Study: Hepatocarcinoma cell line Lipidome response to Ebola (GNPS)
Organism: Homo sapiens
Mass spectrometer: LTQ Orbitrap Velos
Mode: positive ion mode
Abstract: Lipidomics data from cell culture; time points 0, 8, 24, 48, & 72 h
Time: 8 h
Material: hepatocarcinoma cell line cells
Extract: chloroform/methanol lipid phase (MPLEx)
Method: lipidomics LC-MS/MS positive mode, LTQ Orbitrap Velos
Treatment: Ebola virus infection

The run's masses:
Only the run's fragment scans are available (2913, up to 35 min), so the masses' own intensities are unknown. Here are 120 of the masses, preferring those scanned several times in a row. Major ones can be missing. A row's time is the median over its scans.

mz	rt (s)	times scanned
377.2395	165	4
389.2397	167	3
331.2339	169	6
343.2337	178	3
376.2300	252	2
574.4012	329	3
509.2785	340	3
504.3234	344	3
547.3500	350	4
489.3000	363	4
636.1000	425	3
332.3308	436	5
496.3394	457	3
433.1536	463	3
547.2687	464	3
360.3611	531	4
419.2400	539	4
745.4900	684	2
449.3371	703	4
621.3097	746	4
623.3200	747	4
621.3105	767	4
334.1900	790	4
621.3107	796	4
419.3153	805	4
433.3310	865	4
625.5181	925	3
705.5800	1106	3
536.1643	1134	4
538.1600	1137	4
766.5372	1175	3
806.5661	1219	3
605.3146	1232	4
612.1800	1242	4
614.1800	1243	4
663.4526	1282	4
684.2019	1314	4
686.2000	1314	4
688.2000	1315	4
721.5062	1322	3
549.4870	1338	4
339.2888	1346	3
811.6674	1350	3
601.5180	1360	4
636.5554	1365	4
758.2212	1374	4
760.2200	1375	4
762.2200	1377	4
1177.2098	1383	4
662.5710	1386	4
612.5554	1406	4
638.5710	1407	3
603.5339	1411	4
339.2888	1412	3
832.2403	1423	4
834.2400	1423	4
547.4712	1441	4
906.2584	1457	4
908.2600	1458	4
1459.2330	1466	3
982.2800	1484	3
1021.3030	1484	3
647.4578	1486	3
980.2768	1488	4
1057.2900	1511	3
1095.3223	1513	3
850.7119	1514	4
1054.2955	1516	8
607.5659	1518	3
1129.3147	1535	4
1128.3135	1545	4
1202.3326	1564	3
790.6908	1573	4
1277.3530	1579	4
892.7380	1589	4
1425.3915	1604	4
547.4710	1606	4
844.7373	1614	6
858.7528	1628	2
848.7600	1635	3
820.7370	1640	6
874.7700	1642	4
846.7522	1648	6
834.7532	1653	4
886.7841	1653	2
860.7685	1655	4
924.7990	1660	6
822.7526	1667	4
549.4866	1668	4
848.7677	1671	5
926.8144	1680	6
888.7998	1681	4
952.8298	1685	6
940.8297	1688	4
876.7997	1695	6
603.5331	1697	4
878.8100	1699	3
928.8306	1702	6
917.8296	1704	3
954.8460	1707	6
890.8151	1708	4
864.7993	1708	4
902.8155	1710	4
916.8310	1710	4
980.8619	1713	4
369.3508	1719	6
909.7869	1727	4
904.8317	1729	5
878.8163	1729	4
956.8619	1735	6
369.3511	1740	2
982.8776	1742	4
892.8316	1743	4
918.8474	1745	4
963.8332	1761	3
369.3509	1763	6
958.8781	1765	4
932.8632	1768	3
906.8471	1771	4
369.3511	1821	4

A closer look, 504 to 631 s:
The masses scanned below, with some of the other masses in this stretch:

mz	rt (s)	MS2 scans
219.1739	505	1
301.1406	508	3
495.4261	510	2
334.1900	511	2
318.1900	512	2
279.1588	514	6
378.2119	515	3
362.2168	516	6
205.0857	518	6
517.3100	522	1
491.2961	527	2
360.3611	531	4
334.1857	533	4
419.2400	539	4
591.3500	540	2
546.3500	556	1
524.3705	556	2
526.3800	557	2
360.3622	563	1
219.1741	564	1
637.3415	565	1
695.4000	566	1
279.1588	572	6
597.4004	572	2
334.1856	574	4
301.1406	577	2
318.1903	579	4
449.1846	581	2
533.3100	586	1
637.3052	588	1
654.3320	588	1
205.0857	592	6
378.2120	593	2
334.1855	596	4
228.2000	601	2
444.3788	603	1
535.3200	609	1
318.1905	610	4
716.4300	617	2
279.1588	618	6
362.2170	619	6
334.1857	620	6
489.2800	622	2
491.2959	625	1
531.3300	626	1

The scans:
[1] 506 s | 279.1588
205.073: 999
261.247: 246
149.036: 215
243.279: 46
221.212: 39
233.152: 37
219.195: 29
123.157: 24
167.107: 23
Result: Ion formula C16H23O4+; adduct and structure open. A better scan would help confirm this. Much of the strong signal is not assigned to this ion.

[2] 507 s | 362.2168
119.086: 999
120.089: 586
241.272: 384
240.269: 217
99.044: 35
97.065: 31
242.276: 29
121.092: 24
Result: Ion formula probably C17H32NO7+. This spectrum alone may not be enough to confirm it.

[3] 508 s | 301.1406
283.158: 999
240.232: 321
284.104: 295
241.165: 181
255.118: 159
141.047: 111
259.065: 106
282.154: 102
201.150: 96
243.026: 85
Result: Ion formula C16H22NaO4+; adduct and structure open. This ion alone may not settle the call. Much of the strong signal is not assigned to this ion.

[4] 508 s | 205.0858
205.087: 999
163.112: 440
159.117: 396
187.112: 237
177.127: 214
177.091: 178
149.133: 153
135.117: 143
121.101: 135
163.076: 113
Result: Ion formula probably C12H13O3+. A better scan would help confirm this.

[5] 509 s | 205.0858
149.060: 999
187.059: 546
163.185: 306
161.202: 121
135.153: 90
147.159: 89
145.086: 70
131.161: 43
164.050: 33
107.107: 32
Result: Ion formula probably C12H13O3+. Confidence 0.66.
Peaks:
- 149.060: C9H9O2+ (C3H4O lost)

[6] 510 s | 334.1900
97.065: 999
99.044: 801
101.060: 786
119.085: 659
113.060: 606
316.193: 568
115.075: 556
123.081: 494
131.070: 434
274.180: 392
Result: By mass alone: 131.070 C6H11O3+, 123.081 C8H11O+, 119.085 C9H11+, 113.060 C6H9O2+, 101.060 C5H9O2+, 99.044 C5H7O2+, 97.065 C6H9O+. No formula scored well. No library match.

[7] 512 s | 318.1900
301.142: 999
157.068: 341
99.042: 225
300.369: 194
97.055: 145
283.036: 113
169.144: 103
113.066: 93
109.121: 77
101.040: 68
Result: Ion formula C15H28NO6+; adduct and structure open. A better scan would help confirm this. Much of the strong signal is not assigned to this ion.

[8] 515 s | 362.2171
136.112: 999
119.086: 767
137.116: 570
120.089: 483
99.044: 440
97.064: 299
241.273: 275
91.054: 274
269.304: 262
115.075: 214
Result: Ion formula probably C17H32NO7+. This spectrum alone may not be enough to confirm it. Confidence 0.58.
Peaks:
- 91.054: C7H7+
- 97.064: C6H9O+
- 99.044: C5H7O2+
- 115.075: C6H11O2+
- 119.086: C9H11+
- 136.112: C9H14N+

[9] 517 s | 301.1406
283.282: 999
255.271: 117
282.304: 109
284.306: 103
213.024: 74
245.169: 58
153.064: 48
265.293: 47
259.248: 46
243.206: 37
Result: Ion formula C16H22NaO4+; adduct and structure open. This ion alone may not settle the call. Much of the strong signal is not assigned to this ion.

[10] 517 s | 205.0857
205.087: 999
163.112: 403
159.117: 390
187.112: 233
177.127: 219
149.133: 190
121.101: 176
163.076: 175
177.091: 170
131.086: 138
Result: Ion formula probably C12H13O3+. A better scan would help confirm this.

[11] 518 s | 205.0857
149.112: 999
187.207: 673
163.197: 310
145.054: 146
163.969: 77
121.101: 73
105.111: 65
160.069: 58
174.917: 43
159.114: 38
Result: Ion formula probably C12H13O3+. A better scan would help confirm this. Much of the strong signal is not assigned to this ion.

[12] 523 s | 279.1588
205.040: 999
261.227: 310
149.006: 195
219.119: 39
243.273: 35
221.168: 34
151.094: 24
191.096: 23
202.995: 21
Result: Ion formula C16H23O4+; adduct and structure open. A better scan would help confirm this. Much of the strong signal is not assigned to this ion.

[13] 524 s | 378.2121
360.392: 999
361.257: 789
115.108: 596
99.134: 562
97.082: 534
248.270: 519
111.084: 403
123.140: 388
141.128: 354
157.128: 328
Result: By mass alone: 141.128 C9H17O+. No formula scored well. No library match.

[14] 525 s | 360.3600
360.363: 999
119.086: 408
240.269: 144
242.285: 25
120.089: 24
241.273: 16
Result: Tentatively (4-ethylphenyl)methyl-dimethyl-tetradecylazanium, CCCCCCCCCCCCCC[N+](C)(C)Cc1ccc(CC)cc1 or a related isomer (C25H46N, [M]+). Confidence 0.61. Likely class: Benzene and substituted derivatives.
Peaks:
- 119.086: C9H11+
- 240.269: C16H34N+
- 242.285: C16H36N+
- 360.363: precursor

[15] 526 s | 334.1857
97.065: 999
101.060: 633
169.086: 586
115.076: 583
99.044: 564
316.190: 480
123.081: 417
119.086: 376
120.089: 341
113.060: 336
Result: Ion formula probably C15H28NO7+. This spectrum alone may not be enough to confirm it. Confidence 0.79.
Peaks:
- 97.065: C6H9O+
- 99.044: C5H7O2+
- 101.060: C5H9O2+
- 113.060: C6H9O2+
- 115.076: C6H11O2+
- 119.086: C9H11+
- 123.081: C8H11O+
- 169.086: C9H13O3+

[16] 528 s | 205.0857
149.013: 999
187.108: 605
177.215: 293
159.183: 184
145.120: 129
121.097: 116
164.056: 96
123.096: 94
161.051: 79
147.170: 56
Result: Ion formula probably C12H13O3+. A better scan would help confirm this. Much of the strong signal is not assigned to this ion.

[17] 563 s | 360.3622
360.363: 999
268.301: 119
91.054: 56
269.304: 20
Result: Cetalkonium, CCCCCCCCCCCCCCCC[N+](C)(C)Cc1ccccc1 or a close isomer (C25H46N, [M]+). Confidence 0.97. Likely class: Benzene and substituted derivatives.
Peaks:
- 91.054: C7H7+
- 268.301: C18H38N+ (C7H8 lost)
- 360.363: precursor

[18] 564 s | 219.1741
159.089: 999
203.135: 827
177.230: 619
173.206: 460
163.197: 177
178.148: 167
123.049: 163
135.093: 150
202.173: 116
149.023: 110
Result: Ion formula probably C15H23O+. A better scan would help confirm this. Much of the strong signal is not assigned to this ion.

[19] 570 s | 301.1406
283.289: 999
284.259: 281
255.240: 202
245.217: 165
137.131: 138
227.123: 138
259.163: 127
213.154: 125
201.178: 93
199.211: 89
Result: Ion formula probably C16H22NaO4+. A better scan would help confirm this. Much of the strong signal is not assigned to this ion.

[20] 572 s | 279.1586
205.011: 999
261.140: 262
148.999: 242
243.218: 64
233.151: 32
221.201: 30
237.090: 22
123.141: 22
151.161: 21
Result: Ion formula C16H23O4+; adduct and structure open. A better scan would help confirm this. Much of the strong signal is not assigned to this ion.

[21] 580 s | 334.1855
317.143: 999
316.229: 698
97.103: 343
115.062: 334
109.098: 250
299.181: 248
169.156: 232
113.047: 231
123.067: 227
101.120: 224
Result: Ion formula probably C15H28NO7+. This spectrum alone may not be enough to confirm it. Much of the strong signal is not assigned to this ion.

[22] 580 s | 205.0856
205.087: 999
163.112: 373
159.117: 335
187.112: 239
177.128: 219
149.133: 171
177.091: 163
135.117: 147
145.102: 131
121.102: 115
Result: Ion formula probably C12H13O3+. A better scan would help confirm this.

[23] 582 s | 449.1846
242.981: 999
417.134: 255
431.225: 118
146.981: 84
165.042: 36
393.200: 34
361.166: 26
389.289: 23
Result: Ranked ion formulas (unconfirmed): C21H29N4O5S+, score 0.08. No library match.

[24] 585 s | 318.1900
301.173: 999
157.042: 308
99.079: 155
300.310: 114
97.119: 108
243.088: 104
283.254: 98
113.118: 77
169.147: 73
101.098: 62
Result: Ion formula C15H28NO6+; adduct and structure open. A better scan would help confirm this. Much of the strong signal is not assigned to this ion.

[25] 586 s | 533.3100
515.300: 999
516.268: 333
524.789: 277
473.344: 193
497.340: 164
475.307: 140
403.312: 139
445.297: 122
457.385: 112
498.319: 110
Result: Ion formula probably C30H45O8+.

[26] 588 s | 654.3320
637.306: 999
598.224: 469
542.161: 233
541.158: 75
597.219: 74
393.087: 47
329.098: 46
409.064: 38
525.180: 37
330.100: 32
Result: Ion formula probably C33H54NO8P2+. This spectrum alone may not be enough to confirm it. Confidence 0.50.
Possible structures for C33H50O8P2 [M+NH4]+ (probability):
- CC(C)(C)c1ccc(OP2(=O)OCC3(CO2)COP(=O)(Oc2ccc(C(C)(C)C)cc2C(C)(C)C)OC3)c(C(C)(C)C)c1 (0.25)
- something else (0.75)
Peaks:
- 329.098: C25H13O+
- 393.087: C15H23O8P2+
- 637.306: C33H51O8P2+ (NH3 lost)

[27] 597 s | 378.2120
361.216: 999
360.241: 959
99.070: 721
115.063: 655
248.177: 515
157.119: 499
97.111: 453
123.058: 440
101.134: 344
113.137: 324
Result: No formula scored well. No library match.

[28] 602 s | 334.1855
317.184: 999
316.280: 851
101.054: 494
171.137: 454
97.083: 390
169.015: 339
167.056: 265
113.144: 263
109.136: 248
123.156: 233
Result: Ion formula C15H28NO7+; adduct and structure open. A better scan would help confirm this. Much of the strong signal is not assigned to this ion.

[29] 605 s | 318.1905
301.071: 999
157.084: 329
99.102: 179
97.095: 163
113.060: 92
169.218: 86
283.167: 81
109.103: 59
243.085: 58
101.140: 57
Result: Ion formula C15H28NO6+; adduct and structure open. A better scan would help confirm this. Much of the strong signal is not assigned to this ion.

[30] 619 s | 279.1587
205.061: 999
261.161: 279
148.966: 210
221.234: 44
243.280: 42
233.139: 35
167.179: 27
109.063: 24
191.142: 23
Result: Ion formula C16H23O4+; adduct and structure open. A better scan would help confirm this. Much of the strong signal is not assigned to this ion.

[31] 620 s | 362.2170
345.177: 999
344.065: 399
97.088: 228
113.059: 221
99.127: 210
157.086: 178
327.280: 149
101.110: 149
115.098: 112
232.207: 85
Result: Ion formula C17H32NO7+; adduct and structure open. A better scan would help confirm this.

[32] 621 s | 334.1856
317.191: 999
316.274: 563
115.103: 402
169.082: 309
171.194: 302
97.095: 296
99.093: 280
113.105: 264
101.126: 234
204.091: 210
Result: Ion formula C15H28NO7+; adduct and structure open. A better scan would help confirm this. Much of the strong signal is not assigned to this ion.

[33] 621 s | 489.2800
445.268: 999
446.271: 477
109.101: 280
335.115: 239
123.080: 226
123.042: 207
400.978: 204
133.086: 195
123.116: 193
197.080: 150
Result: By mass alone: 133.086 C6H13O3+, 123.080 C8H11O+, 109.101 C8H13+. No formula scored well. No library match.

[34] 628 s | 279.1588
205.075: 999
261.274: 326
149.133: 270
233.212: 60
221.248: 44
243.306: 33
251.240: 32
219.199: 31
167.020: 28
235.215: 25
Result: Ion formula C16H23O4+; adduct and structure open. A better scan would help confirm this. Much of the strong signal is not assigned to this ion.

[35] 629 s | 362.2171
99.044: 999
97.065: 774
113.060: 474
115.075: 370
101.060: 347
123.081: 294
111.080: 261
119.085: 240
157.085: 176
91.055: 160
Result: Ion C17H32NO7+, likely [M+NH4]+ of C17H28O7; structure open. Confidence 0.77.
Peaks:
- 91.055: C7H7+
- 97.065: C6H9O+
- 99.044: C5H7O2+
- 101.060: C5H9O2+
- 111.080: C7H11O+
- 113.060: C6H9O2+
- 115.075: C6H11O2+
- 119.085: C9H11+
- 123.081: C8H11O+
- 157.085: C8H13O3+

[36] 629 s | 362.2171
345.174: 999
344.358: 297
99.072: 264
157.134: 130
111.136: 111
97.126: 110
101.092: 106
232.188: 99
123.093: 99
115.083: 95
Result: Ion formula C17H32NO7+; adduct and structure open. A better scan would help confirm this. Much of the strong signal is not assigned to this ion.

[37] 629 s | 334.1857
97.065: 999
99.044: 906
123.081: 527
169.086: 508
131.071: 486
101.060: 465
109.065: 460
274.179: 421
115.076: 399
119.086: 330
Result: Ion formula probably C15H28NO7+. This spectrum alone may not be enough to confirm it. Confidence 0.80.
Peaks:
- 97.065: C6H9O+
- 99.044: C5H7O2+
- 101.060: C5H9O2+
- 109.065: C7H9O+
- 115.076: C6H11O2+
- 119.086: C9H11+
- 123.081: C8H11O+
- 131.071: C6H11O3+
- 169.086: C9H13O3+

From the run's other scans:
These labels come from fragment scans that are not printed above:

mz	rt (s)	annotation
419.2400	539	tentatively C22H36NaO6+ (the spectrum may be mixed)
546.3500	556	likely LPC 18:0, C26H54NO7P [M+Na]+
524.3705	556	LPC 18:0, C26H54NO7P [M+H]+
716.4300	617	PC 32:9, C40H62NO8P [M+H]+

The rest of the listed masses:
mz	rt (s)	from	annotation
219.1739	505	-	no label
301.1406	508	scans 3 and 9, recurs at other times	probably C16H22NaO4+ (the spectrum may be mixed) (perhaps background, or a peak's tail)
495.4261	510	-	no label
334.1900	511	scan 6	no label
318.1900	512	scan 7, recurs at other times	probably C15H28NO6+ (the spectrum may be mixed) (perhaps background, or a peak's tail)
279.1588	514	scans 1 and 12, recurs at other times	probably C16H23O4+ (the spectrum may be mixed) (perhaps background, or a peak's tail)
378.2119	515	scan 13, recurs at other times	no label (perhaps background, or a peak's tail)
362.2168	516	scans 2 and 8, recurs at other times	tentatively C17H32NO7+ (perhaps background, or a peak's tail)
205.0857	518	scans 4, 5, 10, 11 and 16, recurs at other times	tentatively C12H13O3+ (perhaps background, or a peak's tail)
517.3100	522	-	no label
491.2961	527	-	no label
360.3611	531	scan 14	tentatively (4-ethylphenyl)methyl-dimethyl-tetradecylazanium or an isomer, C25H46N [M]+, usually a lab contaminant
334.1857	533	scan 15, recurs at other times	tentatively C15H28NO7+ (perhaps background, or a peak's tail)
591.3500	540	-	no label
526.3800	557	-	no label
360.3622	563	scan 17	Cetalkonium or an isomer, C25H46N [M]+, usually a lab contaminant
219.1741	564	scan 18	tentatively C15H23O+ (the spectrum may be mixed)
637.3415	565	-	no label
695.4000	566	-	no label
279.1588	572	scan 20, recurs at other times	probably C16H23O4+ (the spectrum may be mixed) (perhaps background, or a peak's tail)
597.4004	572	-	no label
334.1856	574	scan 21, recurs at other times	tentatively C15H28NO7+ (the spectrum may be mixed) (perhaps background, or a peak's tail)
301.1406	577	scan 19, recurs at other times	tentatively C16H22NaO4+ (the spectrum may be mixed) (perhaps background, or a peak's tail)
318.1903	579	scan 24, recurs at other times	probably C15H28NO6+ (the spectrum may be mixed) (perhaps background, or a peak's tail)
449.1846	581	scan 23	no label
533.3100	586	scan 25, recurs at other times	tentatively C30H45O8+ (perhaps background, or a peak's tail)
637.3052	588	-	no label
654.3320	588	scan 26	tentatively C33H54NO8P2+
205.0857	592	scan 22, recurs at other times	tentatively C12H13O3+ (perhaps background, or a peak's tail)
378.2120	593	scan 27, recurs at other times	no label (perhaps background, or a peak's tail)
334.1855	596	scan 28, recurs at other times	probably C15H28NO7+ (the spectrum may be mixed) (perhaps background, or a peak's tail)
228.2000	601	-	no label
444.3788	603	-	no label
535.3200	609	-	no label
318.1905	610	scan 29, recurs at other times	probably C15H28NO6+ (the spectrum may be mixed) (perhaps background, or a peak's tail)
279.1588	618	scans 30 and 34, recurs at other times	probably C16H23O4+ (the spectrum may be mixed) (perhaps background, or a peak's tail)
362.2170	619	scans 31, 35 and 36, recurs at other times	probably C17H28O7 [M+NH4]+ (perhaps background, or a peak's tail)
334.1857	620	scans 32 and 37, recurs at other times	probably C15H28NO7+ (the spectrum may be mixed) (perhaps background, or a peak's tail)
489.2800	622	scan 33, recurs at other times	no label (perhaps background, or a peak's tail)
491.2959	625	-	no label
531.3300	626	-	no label